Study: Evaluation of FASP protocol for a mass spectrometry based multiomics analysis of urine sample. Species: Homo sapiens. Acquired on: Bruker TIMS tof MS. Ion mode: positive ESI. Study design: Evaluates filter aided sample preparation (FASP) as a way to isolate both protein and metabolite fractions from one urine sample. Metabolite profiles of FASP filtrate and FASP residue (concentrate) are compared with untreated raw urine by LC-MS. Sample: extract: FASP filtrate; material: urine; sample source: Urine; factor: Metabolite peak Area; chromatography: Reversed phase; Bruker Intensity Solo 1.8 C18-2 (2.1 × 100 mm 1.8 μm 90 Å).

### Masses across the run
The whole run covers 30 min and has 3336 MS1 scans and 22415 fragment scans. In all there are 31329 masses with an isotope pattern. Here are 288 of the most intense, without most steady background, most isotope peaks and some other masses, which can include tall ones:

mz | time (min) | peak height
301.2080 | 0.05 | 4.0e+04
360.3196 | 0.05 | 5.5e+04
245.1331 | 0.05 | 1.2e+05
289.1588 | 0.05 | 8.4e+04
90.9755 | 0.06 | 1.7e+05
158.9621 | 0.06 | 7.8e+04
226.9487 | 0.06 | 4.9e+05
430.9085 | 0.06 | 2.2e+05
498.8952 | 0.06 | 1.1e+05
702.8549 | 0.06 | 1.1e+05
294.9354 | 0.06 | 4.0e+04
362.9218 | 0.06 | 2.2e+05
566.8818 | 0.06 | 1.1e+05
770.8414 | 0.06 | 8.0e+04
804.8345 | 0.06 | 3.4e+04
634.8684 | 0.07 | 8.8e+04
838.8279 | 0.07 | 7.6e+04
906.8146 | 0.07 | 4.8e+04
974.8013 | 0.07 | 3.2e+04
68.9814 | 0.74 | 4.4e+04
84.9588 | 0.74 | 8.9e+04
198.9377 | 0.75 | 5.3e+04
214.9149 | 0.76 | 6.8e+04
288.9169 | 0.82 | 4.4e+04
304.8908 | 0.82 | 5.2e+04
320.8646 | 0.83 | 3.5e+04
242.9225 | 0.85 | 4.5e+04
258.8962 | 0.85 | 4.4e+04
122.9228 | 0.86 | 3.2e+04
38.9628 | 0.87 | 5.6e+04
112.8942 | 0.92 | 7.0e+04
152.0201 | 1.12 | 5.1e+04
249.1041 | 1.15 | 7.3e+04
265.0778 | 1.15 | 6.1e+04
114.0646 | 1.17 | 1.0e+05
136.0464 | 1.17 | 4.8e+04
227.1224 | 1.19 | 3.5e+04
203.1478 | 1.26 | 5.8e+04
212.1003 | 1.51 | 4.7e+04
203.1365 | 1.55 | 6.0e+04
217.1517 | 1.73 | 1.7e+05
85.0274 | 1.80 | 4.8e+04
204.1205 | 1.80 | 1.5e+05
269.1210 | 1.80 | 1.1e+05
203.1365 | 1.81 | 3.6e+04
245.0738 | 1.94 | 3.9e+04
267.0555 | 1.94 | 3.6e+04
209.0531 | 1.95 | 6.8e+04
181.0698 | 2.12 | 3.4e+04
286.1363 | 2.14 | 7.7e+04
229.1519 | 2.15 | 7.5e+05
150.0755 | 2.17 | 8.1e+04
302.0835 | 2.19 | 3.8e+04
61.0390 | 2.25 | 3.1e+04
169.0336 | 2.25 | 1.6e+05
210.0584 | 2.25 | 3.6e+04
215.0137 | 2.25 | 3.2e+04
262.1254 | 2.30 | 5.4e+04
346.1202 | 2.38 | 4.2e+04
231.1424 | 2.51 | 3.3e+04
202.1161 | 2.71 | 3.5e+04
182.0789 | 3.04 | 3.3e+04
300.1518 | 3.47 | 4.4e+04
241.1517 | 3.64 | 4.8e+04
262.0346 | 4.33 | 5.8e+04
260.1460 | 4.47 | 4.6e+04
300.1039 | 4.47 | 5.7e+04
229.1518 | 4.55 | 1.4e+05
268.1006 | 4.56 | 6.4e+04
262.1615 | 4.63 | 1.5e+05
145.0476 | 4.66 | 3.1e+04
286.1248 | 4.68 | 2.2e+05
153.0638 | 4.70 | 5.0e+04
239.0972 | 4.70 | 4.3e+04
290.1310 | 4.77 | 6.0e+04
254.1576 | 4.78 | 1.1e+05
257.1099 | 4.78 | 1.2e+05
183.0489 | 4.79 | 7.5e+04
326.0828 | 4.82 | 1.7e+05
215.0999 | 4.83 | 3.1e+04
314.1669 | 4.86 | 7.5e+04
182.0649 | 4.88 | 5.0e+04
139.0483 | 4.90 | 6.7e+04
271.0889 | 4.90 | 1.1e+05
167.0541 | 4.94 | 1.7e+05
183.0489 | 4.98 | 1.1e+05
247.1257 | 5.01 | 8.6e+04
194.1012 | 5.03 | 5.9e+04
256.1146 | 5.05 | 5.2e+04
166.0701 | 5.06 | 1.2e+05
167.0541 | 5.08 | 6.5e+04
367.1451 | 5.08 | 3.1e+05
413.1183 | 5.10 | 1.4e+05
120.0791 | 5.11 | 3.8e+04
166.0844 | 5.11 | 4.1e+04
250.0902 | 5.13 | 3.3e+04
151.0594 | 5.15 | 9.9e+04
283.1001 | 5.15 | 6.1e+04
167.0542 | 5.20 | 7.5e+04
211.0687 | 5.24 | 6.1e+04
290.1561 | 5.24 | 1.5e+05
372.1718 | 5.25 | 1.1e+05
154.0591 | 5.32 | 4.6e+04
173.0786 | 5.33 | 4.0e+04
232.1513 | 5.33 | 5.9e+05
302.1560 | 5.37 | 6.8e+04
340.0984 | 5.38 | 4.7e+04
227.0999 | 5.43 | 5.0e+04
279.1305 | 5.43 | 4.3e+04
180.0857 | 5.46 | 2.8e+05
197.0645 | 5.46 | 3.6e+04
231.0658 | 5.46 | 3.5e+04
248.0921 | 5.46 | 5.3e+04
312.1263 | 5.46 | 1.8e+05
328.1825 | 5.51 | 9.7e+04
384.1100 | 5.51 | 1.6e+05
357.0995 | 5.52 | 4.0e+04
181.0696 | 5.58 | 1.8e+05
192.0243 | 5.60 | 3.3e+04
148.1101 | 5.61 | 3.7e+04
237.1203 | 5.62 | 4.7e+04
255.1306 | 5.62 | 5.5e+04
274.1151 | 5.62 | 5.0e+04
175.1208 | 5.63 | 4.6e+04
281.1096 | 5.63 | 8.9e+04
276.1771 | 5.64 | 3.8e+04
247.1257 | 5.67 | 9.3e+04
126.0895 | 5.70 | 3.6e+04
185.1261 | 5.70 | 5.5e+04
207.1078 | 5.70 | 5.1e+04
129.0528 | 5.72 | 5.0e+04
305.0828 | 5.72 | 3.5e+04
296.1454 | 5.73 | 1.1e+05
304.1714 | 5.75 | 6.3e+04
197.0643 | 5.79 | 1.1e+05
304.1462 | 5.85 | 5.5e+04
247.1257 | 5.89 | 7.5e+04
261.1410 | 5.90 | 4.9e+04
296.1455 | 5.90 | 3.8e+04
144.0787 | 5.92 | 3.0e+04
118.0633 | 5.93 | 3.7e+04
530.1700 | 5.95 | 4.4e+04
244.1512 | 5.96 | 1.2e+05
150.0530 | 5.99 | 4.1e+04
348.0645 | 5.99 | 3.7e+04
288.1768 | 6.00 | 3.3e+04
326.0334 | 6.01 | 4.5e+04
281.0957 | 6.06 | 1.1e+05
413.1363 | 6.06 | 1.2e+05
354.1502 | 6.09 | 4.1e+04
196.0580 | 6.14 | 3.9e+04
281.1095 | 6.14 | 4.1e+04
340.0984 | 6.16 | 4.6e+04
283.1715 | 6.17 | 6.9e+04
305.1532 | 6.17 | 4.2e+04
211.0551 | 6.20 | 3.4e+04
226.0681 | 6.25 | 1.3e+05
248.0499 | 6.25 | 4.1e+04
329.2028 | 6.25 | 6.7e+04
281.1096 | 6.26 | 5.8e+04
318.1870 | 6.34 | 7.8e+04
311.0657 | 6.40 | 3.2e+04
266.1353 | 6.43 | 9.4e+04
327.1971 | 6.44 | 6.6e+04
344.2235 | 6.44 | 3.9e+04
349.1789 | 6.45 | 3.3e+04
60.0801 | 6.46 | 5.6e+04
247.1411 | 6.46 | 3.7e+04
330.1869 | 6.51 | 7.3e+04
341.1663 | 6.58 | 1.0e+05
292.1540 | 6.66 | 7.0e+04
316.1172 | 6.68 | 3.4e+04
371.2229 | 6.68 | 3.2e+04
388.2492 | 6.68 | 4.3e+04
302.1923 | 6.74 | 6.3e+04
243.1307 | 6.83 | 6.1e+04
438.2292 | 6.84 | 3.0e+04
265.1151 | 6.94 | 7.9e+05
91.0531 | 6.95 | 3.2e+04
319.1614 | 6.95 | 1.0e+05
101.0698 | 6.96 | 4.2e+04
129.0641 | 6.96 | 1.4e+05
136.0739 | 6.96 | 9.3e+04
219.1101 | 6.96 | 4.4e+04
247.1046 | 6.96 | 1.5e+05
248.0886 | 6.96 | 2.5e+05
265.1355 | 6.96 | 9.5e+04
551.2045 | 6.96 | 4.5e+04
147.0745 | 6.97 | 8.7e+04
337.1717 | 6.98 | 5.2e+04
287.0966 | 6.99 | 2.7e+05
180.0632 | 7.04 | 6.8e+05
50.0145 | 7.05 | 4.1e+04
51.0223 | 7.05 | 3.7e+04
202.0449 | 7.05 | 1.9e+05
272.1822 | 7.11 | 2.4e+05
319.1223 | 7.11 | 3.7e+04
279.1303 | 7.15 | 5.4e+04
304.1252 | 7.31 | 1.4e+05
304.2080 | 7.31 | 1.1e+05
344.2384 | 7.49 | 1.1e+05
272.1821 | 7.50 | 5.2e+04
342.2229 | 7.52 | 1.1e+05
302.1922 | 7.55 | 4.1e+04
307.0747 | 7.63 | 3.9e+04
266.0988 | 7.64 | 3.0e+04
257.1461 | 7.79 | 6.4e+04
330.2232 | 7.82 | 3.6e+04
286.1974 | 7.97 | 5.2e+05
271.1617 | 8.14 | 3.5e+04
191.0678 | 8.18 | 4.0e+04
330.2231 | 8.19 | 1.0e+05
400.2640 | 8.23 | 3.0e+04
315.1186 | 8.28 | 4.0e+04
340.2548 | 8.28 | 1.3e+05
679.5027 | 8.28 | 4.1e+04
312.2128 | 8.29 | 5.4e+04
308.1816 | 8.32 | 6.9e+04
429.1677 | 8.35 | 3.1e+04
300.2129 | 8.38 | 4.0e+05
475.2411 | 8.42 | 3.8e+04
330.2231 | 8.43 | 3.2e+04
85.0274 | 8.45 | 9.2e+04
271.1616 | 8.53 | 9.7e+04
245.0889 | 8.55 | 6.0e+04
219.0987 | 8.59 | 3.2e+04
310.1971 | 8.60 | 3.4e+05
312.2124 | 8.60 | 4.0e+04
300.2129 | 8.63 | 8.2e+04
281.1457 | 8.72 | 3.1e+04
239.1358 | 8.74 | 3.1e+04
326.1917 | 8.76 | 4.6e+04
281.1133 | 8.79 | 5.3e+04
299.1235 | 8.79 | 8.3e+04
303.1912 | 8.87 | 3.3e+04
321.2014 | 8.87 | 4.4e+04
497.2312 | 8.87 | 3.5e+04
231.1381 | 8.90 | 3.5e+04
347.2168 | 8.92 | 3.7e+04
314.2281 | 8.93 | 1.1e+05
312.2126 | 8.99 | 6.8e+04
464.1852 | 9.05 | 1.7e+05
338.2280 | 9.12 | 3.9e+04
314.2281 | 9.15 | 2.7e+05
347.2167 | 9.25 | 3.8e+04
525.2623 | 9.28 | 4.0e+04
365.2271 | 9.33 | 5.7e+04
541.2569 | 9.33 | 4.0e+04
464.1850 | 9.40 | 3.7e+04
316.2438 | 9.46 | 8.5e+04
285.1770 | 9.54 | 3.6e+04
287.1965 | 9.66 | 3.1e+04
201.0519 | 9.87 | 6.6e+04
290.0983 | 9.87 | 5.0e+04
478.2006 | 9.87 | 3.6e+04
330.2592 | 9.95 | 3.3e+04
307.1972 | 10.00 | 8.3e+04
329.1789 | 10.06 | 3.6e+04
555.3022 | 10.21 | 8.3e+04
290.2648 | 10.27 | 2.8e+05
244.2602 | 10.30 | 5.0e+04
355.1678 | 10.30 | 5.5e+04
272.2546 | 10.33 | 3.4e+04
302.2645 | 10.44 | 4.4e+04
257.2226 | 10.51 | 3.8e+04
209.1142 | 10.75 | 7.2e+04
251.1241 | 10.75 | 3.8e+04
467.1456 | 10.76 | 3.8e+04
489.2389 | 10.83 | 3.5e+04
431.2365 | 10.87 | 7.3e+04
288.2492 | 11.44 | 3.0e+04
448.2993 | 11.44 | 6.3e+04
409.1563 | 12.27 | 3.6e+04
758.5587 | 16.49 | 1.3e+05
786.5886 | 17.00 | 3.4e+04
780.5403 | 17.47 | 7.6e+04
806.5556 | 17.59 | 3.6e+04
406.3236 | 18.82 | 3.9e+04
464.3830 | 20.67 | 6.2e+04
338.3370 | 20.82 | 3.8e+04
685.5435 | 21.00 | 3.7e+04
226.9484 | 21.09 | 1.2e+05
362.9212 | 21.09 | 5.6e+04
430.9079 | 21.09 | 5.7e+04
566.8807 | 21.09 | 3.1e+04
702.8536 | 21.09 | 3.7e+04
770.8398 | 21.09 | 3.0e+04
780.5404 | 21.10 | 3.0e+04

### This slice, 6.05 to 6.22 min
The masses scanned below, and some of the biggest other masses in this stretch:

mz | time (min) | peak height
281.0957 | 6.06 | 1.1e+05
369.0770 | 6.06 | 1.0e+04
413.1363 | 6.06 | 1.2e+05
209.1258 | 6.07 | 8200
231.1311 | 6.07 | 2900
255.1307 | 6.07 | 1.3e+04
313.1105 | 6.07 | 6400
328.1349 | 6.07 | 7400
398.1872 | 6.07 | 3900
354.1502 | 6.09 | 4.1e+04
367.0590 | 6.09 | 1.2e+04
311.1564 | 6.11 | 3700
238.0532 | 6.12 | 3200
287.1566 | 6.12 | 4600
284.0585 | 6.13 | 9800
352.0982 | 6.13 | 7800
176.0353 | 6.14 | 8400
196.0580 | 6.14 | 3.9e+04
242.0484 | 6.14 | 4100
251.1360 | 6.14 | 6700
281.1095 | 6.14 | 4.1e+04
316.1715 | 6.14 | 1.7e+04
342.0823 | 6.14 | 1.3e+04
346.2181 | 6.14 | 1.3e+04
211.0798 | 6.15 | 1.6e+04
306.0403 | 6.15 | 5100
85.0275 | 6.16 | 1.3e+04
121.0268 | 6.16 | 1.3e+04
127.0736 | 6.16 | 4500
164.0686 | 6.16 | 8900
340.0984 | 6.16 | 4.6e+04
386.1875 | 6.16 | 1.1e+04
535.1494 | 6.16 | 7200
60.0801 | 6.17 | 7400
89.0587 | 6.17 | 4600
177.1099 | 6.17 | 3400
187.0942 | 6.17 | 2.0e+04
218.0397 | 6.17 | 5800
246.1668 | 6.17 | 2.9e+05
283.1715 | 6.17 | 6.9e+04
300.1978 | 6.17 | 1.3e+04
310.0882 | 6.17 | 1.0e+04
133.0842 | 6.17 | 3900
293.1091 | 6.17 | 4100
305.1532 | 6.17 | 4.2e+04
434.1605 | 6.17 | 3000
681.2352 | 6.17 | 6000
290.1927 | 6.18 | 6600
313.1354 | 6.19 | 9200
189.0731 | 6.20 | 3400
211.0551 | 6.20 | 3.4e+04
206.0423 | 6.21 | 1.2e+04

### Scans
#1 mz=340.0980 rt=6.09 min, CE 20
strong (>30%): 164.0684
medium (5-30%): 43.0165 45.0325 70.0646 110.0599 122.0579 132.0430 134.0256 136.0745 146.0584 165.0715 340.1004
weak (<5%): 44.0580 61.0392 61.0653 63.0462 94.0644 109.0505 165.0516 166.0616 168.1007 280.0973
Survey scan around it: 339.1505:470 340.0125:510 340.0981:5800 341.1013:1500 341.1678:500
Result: Likely formula C15H17NO8 ([M+H]+, ion C15H18NO8+). Estimated probability 0.93. Class: Organooxygen compounds.
Structure candidates for C15H17NO8 [M+H]+, most likely first: O=C1CCc2cc(OC3OC(C(=O)O)C(O)C(O)C3O)ccc2N1: 0.18 | C=CC(=O)Nc1ccc(OC2OC(C(=O)O)C(O)C(O)C2O)cc1: 0.06 | O=C1CCc2ccc(OC3OC(C(=O)O)C(O)C(O)C3O)cc2N1 (in silico): 0.03 | none of these: 0.73
Peak assignments: m/z 340.1004 C15H18NO8+ precursor | m/z 164.0684 C9H10NO2+ | m/z 146.0584 C9H8NO+ | m/z 136.0745 C8H10NO+ | m/z 132.0430 C8H6NO+ | m/z 122.0579 C7H8NO+ | m/z 110.0599 C6H8NO+ | m/z 109.0505 C3H9O4+ | m/z 70.0646 C4H8N+ | m/z 61.0653 C3H9O+ | m/z 45.0325 C2H5O+ | m/z 43.0165 C2H3O+

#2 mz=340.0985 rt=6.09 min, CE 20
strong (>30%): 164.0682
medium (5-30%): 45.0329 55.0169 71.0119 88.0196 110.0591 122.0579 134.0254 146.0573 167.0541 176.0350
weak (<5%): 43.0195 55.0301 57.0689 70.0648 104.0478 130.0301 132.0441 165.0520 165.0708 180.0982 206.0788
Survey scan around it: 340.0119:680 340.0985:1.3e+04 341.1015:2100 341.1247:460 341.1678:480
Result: Likely formula C15H17NO8 ([M+H]+, ion C15H18NO8+). Estimated probability 0.94. Class: Organooxygen compounds.
Structure candidates for C15H17NO8 [M+H]+, most likely first: O=C1CCc2cc(OC3OC(C(=O)O)C(O)C(O)C3O)ccc2N1: 0.18 | C=CC(=O)Nc1ccc(OC2OC(C(=O)O)C(O)C(O)C2O)cc1: 0.06 | O=C1CCc2ccc(OC3OC(C(=O)O)C(O)C(O)C3O)cc2N1 (in silico): 0.03 | none of these: 0.73
Peak assignments: m/z 206.0788 C11H12NO3+ | m/z 176.0350 C9H6NO3+ | m/z 167.0541 C5H11O6+ | m/z 164.0682 C9H10NO2+ | m/z 122.0579 C7H8NO+ | m/z 110.0591 C6H8NO+ | m/z 104.0478 C7H6N+ | m/z 71.0119 C3H3O2+ | m/z 55.0169 C3H3O+ | m/z 45.0329 C2H5O+

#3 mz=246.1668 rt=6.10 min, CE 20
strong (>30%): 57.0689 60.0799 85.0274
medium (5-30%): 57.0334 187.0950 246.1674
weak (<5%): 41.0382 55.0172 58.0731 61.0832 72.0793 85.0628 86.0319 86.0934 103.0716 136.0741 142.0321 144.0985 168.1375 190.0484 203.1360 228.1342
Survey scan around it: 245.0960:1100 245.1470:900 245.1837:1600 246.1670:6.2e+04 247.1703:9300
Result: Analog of CAR 4:0; mass difference +14.0157, +CH2. Formula C12H23NO4, [M+H]+. Likely change: one more CH2 (methylated form or homolog). The link is tentative.
Peak assignments: m/z 246.1674 C12H24NO4+ precursor | m/z 85.0274 C4H5O2+ | m/z 72.0793 C4H10N+ | m/z 60.0799 C3H10N+ | m/z 57.0689 C4H9+ | m/z 57.0334 C3H5O+ | m/z 41.0382 C3H5+

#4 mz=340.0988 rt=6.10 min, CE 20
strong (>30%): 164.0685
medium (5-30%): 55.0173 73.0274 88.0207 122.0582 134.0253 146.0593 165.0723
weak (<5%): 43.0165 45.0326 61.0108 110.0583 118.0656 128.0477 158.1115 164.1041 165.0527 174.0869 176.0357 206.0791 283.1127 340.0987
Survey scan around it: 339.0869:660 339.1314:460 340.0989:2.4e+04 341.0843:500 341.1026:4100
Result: Likely formula C15H17NO8 ([M+H]+, ion C15H18NO8+). Estimated probability 0.96. Class: Organooxygen compounds.
Structure candidates for C15H17NO8 [M+H]+, most likely first: O=C1CCc2cc(OC3OC(C(=O)O)C(O)C(O)C3O)ccc2N1: 0.18 | C=CC(=O)Nc1ccc(OC2OC(C(=O)O)C(O)C(O)C2O)cc1: 0.06 | O=C1CCc2ccc(OC3OC(C(=O)O)C(O)C(O)C3O)cc2N1 (in silico): 0.03 | none of these: 0.73
Peak assignments: m/z 340.0987 C15H18NO8+ precursor | m/z 164.0685 C9H10NO2+ | m/z 146.0593 C9H8NO+ | m/z 122.0582 C7H8NO+ | m/z 73.0274 C3H5O2+ | m/z 55.0173 C3H3O+ | m/z 45.0326 C2H5O+

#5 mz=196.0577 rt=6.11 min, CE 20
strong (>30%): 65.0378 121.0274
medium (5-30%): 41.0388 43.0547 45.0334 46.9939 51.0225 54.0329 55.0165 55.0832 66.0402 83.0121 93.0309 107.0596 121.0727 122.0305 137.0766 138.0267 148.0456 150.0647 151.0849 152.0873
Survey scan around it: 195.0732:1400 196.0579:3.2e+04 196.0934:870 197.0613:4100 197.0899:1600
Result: Ion formula C9H10NO4+; adduct and structure open. Estimated probability 1.00.
Peak assignments: m/z 121.0274 C7H5O2+ | m/z 83.0121 C4H3O2+ | m/z 65.0378 C5H5+ | m/z 55.0165 C3H3O+ | m/z 54.0329 C3H4N+ | m/z 51.0225 C4H3+ | m/z 45.0334 C2H5O+ | m/z 43.0547 C3H7+ | m/z 41.0388 C3H5+

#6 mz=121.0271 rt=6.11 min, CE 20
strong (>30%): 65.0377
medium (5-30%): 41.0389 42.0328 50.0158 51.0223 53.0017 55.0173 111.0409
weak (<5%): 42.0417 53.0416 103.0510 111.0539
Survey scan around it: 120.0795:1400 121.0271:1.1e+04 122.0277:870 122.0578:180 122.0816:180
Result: Appears at about the same time as scan 5, whose fragments include this mass, so it may be a piece broken off in the ion source. From this scan alone: Ion formula C7H5O2+; adduct and structure open. Estimated probability 1.00.
Peak assignments: m/z 65.0377 C5H5+ | m/z 55.0173 C3H3O+ | m/z 53.0017 C3HO+ | m/z 51.0223 C4H3+

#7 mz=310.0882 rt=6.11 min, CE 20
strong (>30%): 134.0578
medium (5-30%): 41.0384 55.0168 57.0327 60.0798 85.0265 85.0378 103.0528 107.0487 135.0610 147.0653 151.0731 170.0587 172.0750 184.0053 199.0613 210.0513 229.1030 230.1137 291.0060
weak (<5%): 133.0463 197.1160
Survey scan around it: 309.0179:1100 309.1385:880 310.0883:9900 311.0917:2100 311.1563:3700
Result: Mass differences fit C6H8O6 to 134.0578. By mass alone: 85.0378 C3H5N2O+, 60.0798 C3H10N+, 57.0327 C3H5O+, 55.0168 C3H3O+, 41.0384 C3H5+. Formula: undetermined. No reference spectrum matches.

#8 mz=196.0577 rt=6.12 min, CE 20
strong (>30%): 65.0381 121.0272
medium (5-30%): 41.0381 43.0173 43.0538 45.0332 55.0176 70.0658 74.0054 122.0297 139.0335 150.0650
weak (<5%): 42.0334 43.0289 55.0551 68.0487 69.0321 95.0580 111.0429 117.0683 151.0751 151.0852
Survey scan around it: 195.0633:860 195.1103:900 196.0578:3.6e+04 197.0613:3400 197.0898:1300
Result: Ion formula C9H10NO4+; adduct and structure open. Estimated probability 1.00.
Peak assignments: m/z 121.0272 C7H5O2+ | m/z 68.0487 C4H6N+ | m/z 65.0381 C5H5+ | m/z 55.0551 C4H7+ | m/z 55.0176 C3H3O+ | m/z 45.0332 C2H5O+ | m/z 43.0538 C3H7+ | m/z 43.0173 C2H3O+ | m/z 41.0381 C3H5+

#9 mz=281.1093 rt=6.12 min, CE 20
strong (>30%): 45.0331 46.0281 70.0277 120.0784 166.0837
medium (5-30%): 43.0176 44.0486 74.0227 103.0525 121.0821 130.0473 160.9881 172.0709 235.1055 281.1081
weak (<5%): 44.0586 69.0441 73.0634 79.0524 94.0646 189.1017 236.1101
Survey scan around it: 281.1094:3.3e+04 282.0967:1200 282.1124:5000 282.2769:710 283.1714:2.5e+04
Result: Likely formula C13H16N2O5 ([M+H]+, ion C13H17N2O5+). Estimated probability 0.98.
Structure candidates for C13H16N2O5 [M+H]+, most likely first: beta-aspartyl-phenylalanine, NC(CC(=O)NC(Cc1ccccc1)C(=O)O)C(=O)O: 0.45 | none of these: 0.55
Peak assignments: m/z 235.1055 C12H15N2O3+ | m/z 189.1017 C11H13N2O+ | m/z 166.0837 C9H12NO2+ | m/z 130.0473 C5H8NO3+ | m/z 120.0784 C8H10N+ | m/z 103.0525 C8H7+ | m/z 74.0227 C2H4NO2+ | m/z 73.0634 C4H9O+ | m/z 70.0277 C3H4NO+ | m/z 46.0281 CH4NO+ | m/z 45.0331 C2H5O+ | m/z 44.0486 C2H6N+ | m/z 43.0176 C2H3O+

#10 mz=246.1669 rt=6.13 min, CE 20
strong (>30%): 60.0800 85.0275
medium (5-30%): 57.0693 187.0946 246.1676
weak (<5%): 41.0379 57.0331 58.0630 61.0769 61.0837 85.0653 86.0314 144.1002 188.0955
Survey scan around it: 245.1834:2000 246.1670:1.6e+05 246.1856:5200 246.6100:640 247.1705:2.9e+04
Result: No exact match. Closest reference: CAR 4:0 ([M]+ 232.1543), shifted by +14.0157 (+CH2). Ion formula C12H24NO4+. Probably one more CH2 (methylated form or homolog); the site is not known.
Peak assignments: m/z 246.1676 C12H24NO4+ precursor | m/z 187.0946 C9H15O4+ | m/z 144.1002 C7H14NO2+ | m/z 85.0653 C5H9O+ | m/z 85.0275 C4H5O2+ | m/z 60.0800 C3H10N+ | m/z 58.0630 C3H8N+ | m/z 57.0693 C4H9+ | m/z 57.0331 C3H5O+ | m/z 41.0379 C3H5+

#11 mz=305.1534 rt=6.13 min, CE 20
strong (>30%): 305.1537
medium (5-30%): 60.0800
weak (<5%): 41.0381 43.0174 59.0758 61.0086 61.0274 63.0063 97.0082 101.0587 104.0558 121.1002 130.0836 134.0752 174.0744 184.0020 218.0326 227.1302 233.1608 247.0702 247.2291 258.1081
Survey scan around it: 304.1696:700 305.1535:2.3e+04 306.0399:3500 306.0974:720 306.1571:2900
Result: By mass alone: 61.0274 C2H5O2+, 60.0800 C3H10N+, 43.0174 C2H3O+, 41.0381 C3H5+. Formula: undetermined. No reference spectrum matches.

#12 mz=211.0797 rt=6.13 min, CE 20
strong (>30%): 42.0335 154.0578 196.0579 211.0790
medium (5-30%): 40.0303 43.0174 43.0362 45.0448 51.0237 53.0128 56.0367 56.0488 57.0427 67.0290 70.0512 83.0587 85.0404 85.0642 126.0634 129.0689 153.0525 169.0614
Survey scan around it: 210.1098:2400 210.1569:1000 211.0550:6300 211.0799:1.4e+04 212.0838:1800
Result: Tentatively 1,3,7-trimethyluric acid, Cn1c(=O)c2c(nc(O)n2C)n(C)c1=O (C8H10N4O3, [M+H]+). Estimated probability 0.61. Class: Imidazopyrimidines.
Structure candidates for C8H10N4O3 [M+H]+, most likely first: 1,3,7-trimethyluric acid, Cn1c(=O)c2c(nc(O)n2C)n(C)c1=O: 0.61 | 1,3,9-trimethyluric acid, Cn1c(=O)c2[nH]c(=O)n(C)c2n(C)c1=O: 0.14 | 1,7,9-trimethyl-3H-purine-2,6,8-trione, Cn1c(=O)[nH]c2c(c1=O)n(C)c(=O)n2C: 0.05 | none of these: 0.20
Peak assignments: m/z 211.0790 C8H11N4O3+ precursor | m/z 169.0614 C7H9N2O3+ | m/z 85.0642 C5H9O+ | m/z 85.0404 C3H5N2O+ | m/z 83.0587 C4H7N2+ | m/z 67.0290 C3H3N2+ | m/z 57.0427 C2H5N2+ | m/z 56.0488 C3H6N+ | m/z 53.0128 C2HN2+ | m/z 51.0237 C4H3+ | m/z 43.0174 C2H3O+ | m/z 42.0335 C2H4N+

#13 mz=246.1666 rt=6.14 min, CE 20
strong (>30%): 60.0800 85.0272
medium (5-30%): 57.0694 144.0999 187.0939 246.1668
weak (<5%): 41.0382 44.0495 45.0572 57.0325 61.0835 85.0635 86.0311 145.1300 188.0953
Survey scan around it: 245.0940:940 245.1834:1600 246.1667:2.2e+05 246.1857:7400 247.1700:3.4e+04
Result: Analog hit: CAR 4:0 | [M]+ | delta +14.0157 | +CH2. That gives C12H24NO4+. Reads as one more CH2 (methylated form or homolog).
Peak assignments: m/z 246.1668 C12H24NO4+ precursor | m/z 187.0939 C9H15O4+ | m/z 144.0999 C7H14NO2+ | m/z 85.0635 C5H9O+ | m/z 85.0272 C4H5O2+ | m/z 60.0800 C3H10N+ | m/z 57.0694 C4H9+ | m/z 57.0325 C3H5O+ | m/z 41.0382 C3H5+

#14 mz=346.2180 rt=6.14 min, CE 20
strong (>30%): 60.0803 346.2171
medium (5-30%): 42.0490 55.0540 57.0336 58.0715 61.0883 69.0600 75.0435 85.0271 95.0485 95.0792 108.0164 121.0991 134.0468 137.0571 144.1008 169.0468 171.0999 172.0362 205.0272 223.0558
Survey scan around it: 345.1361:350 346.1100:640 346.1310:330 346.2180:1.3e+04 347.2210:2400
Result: Best ion formula, uncertain: C17H32NO6+. A better scan would help confirm this. Estimated probability 0.70.
Peak assignments: m/z 346.2171 C17H32NO6+ precursor | m/z 171.0999 C9H15O3+ | m/z 169.0468 C8H9O4+ | m/z 144.1008 C7H14NO2+ | m/z 137.0571 C8H9O2+ | m/z 121.0991 C9H13+ | m/z 95.0485 C6H7O+ | m/z 85.0271 C4H5O2+ | m/z 75.0435 C3H7O2+ | m/z 60.0803 C3H10N+ | m/z 57.0336 C3H5O+ | m/z 55.0540 C4H7+

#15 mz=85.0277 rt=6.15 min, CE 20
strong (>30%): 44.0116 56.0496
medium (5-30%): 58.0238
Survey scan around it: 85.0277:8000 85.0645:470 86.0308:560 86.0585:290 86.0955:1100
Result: Best ion formula, uncertain: C4H5O2+. May be an in-source fragment. Much of the strong signal is not assigned to this ion.

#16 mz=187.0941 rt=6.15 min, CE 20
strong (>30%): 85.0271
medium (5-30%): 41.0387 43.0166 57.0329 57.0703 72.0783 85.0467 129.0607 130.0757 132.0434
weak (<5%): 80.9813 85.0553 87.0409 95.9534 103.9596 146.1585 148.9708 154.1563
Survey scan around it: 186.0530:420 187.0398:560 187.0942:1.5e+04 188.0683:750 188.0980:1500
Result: Appears at about the same time as scan 3, which has this ion among its fragments, so it may be a piece broken off in the ion source. Going by this scan only: Best ion formula, uncertain: C9H15O4+. A better scan would help confirm this. Estimated probability 0.88.
Peak assignments: m/z 85.0271 C4H5O2+ | m/z 57.0703 C4H9+ | m/z 57.0329 C3H5O+ | m/z 43.0166 C2H3O+ | m/z 41.0387 C3H5+

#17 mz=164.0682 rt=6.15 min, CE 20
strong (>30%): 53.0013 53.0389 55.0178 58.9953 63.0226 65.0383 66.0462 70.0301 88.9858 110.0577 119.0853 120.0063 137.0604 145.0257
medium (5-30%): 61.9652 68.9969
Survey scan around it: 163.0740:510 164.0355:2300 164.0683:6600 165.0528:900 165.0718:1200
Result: Appears at about the same time as scan 1, which has this ion among its fragments, so it may be a piece broken off in the ion source. Going by this scan only: Best ion formula, uncertain: C9H10NO2+. A better scan would help confirm this. Estimated probability 0.84.
Peak assignments: m/z 137.0604 C8H9O2+ | m/z 110.0577 C6H8NO+ | m/z 70.0301 C3H4NO+ | m/z 68.9969 C3HO2+ | m/z 65.0383 C5H5+ | m/z 63.0226 C5H3+ | m/z 55.0178 C3H3O+ | m/z 53.0389 C4H5+ | m/z 53.0013 C3HO+

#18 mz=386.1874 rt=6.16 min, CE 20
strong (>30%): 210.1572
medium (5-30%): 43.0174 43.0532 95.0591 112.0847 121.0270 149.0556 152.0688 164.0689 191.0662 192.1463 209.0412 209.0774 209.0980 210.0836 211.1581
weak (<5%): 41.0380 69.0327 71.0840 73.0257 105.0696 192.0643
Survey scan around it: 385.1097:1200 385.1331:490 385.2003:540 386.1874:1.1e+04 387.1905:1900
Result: Likely formula C17H27N3O7 ([M+H]+, ion C17H28N3O7+). A better scan would help confirm this. Estimated probability 0.75.
Structure candidates for C17H27N3O7 [M+H]+, most likely first: CCCCCC(=O)NCCc1cncn1C1OC(C(=O)O)C(O)C(O)C1O (in silico): 0.15 | none of these: 0.85
Peak assignments: m/z 210.1572 C11H20N3O+ | m/z 191.0662 C6H11N2O5+ | m/z 164.0689 C9H10NO2+ | m/z 152.0688 C8H10NO2+ | m/z 149.0556 C4H9N2O4+ | m/z 121.0270 C7H5O2+ | m/z 112.0847 C5H10N3+ | m/z 95.0591 C5H7N2+ | m/z 71.0840 C5H11+ | m/z 43.0532 C3H7+ | m/z 43.0174 C2H3O+

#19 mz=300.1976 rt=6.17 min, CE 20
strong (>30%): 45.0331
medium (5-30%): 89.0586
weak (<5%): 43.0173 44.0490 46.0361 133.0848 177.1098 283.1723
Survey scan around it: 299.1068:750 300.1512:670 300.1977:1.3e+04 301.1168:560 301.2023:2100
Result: Likely Hexaethylene glycol, OCCOCCOCCOCCOCCOCCO (C12H26O7, [M+NH4]+). Estimated probability 0.88.
Structure candidates for C12H26O7 [M+NH4]+, most likely first: Hexaethylene glycol, OCCOCCOCCOCCOCCOCCO: 0.88 | none of these: 0.12
Peak assignments: m/z 133.0848 C6H13O3+ (piece *CCOCCOCCO) | m/z 89.0586 C4H9O2+ (piece *CCOCCO) | m/z 45.0331 C2H5O+

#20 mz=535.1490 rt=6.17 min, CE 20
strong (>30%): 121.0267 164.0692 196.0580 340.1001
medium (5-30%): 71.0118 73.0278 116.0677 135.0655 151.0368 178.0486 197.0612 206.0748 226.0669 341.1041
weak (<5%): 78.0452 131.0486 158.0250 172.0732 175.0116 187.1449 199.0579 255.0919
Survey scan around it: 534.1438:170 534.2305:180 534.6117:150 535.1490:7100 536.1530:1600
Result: Best ion formula, uncertain: C24H27N2O12+. Estimated probability 0.68.
Peak assignments: m/z 340.1001 C15H18NO8+ | m/z 199.0579 C9H11O5+ | m/z 196.0580 C9H10NO4+ | m/z 178.0486 C9H8NO3+ | m/z 164.0692 C9H10NO2+ | m/z 151.0368 C8H7O3+ | m/z 135.0655 C5H11O4+ | m/z 121.0267 C7H5O2+ | m/z 73.0278 C3H5O2+ | m/z 71.0118 C3H3O2+

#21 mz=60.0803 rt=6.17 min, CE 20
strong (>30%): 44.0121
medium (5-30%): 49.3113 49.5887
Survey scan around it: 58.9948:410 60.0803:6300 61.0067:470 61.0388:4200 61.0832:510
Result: Best ion formula, uncertain: C3H10N+. May be an in-source fragment. Much of the strong signal is not assigned to this ion.

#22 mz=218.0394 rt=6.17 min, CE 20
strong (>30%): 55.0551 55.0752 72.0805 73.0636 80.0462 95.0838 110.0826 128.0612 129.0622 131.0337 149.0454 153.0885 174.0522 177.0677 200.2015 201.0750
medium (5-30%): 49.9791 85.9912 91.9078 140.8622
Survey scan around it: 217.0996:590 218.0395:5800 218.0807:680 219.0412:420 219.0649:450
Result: Best ion formula, uncertain: C9H9NNaO4+. Another ion of the same compound would help confirm this. Much of the strong signal is not assigned to this ion.

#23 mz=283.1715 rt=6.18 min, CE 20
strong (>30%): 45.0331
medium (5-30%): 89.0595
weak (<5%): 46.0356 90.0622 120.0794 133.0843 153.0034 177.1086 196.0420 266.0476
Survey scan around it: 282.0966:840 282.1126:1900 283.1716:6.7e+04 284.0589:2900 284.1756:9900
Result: Comes out with scan 19, and the two masses fit one molecule, C12H26O7, as [M+NH4]+ there and [M+H]+ here. Likely Hexaethylene glycol, OCCOCCOCCOCCOCCOCCO (C12H26O7, [M+H]+). Estimated probability 0.80.
Structure candidates for C12H26O7 [M+H]+, most likely first: Hexaethylene glycol, OCCOCCOCCOCCOCCOCCO: 0.80 | none of these: 0.20
Peak assignments: m/z 89.0595 C4H9O2+ (piece *CCOCCO) | m/z 45.0331 C2H5O+

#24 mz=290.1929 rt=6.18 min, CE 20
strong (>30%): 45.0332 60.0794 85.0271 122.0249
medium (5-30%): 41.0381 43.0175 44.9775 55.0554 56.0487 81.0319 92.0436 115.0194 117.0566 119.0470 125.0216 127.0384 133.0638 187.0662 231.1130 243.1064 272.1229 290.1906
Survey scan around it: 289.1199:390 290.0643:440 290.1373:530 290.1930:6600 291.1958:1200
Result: [M+H]+ of CAR 7:0;O, C14H27NO5 (rule-based lipid annotation).
Peak assignments: m/z 133.0638 C9H9O+ | m/z 127.0384 C6H7O3+ | m/z 125.0216 C6H5O3+ | m/z 122.0249 C6H4NO2+ | m/z 119.0470 C8H7O+ | m/z 85.0271 C4H5O2+ | m/z 81.0319 C5H5O+ | m/z 60.0794 C3H10N+ | m/z 56.0487 C3H6N+ | m/z 55.0554 C4H7+ | m/z 45.0332 C2H5O+ | m/z 43.0175 C2H3O+ | m/z 41.0381 C3H5+

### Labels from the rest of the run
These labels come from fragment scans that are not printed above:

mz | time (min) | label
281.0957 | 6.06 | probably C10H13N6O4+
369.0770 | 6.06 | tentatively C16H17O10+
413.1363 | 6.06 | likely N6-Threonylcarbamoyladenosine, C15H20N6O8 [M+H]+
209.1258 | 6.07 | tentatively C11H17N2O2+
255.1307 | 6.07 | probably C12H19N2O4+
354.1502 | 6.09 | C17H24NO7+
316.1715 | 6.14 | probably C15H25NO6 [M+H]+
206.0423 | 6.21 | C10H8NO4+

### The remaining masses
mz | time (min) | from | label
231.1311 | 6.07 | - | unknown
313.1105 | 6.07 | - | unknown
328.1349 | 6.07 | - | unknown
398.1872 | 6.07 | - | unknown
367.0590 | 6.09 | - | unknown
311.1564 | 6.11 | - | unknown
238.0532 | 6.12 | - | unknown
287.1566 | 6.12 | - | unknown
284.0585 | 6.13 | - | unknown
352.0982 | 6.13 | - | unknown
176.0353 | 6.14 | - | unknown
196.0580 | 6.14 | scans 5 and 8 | C9H10NO4+
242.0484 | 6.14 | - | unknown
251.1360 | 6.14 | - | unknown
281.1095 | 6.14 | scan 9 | probably C13H16N2O5 [M+H]+
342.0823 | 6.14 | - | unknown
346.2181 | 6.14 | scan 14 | tentatively C17H32NO6+
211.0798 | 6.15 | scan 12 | tentatively 1,3,7-trimethyluric acid, C8H10N4O3 [M+H]+
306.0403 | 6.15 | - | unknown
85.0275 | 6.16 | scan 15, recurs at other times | tentatively C4H5O2+ (the spectrum may be mixed) (perhaps background, or a peak's tail)
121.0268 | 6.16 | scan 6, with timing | C7H5O2+, probably an in-source fragment of the molecule that gives 196.0580 (C9H10NO4+)
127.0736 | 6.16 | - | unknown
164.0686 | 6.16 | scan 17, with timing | C9H10NO2+, probably an in-source fragment of the molecule that gives 535.1494 (tentatively C24H27N2O12+)
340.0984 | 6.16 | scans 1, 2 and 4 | probably C15H17NO8 [M+H]+
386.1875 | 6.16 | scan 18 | probably C17H27N3O7 [M+H]+
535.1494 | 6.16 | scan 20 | tentatively C24H27N2O12+
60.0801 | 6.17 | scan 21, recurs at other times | tentatively C3H10N+ (the spectrum may be mixed) (perhaps background, or a peak's tail)
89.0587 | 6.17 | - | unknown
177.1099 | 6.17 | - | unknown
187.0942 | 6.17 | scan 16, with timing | C9H15O4+, probably an in-source fragment of the molecule that gives 246.1668 (C12H23NO4)
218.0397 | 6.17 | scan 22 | tentatively C9H9NNaO4+ (the spectrum may be mixed)
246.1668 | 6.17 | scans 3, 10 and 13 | probably C12H23NO4 [M+H]+
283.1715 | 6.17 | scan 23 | likely Hexaethylene glycol, C12H26O7 [M+H]+, usually a lab contaminant
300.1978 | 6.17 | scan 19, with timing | probably [M+NH4]+ of the molecule that gives 283.1715 (likely Hexaethylene glycol), usually a lab contaminant
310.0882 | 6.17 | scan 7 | unknown
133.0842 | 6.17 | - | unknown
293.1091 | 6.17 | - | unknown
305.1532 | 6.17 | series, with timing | probably [M+Na]+ of the molecule that gives 283.1715 (likely Hexaethylene glycol), usually a lab contaminant
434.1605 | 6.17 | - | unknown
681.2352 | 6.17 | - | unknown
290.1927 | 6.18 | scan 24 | CAR 7:0;O, C14H27NO5 [M+H]+
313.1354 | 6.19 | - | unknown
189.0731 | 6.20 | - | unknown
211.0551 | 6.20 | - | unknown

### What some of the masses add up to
- At 6.17 min, 3 masses probably come from one molecule, likely Hexaethylene glycol (C12H26O7), usually a lab contaminant: 283.1715 [M+H]+, 305.1532 [M+Na]+ and 300.1978 [M+NH4]+.
- At 6.17 min, 2 masses probably come from one molecule, C12H23NO4: 246.1668 [M+H]+ and 187.0942 fragment.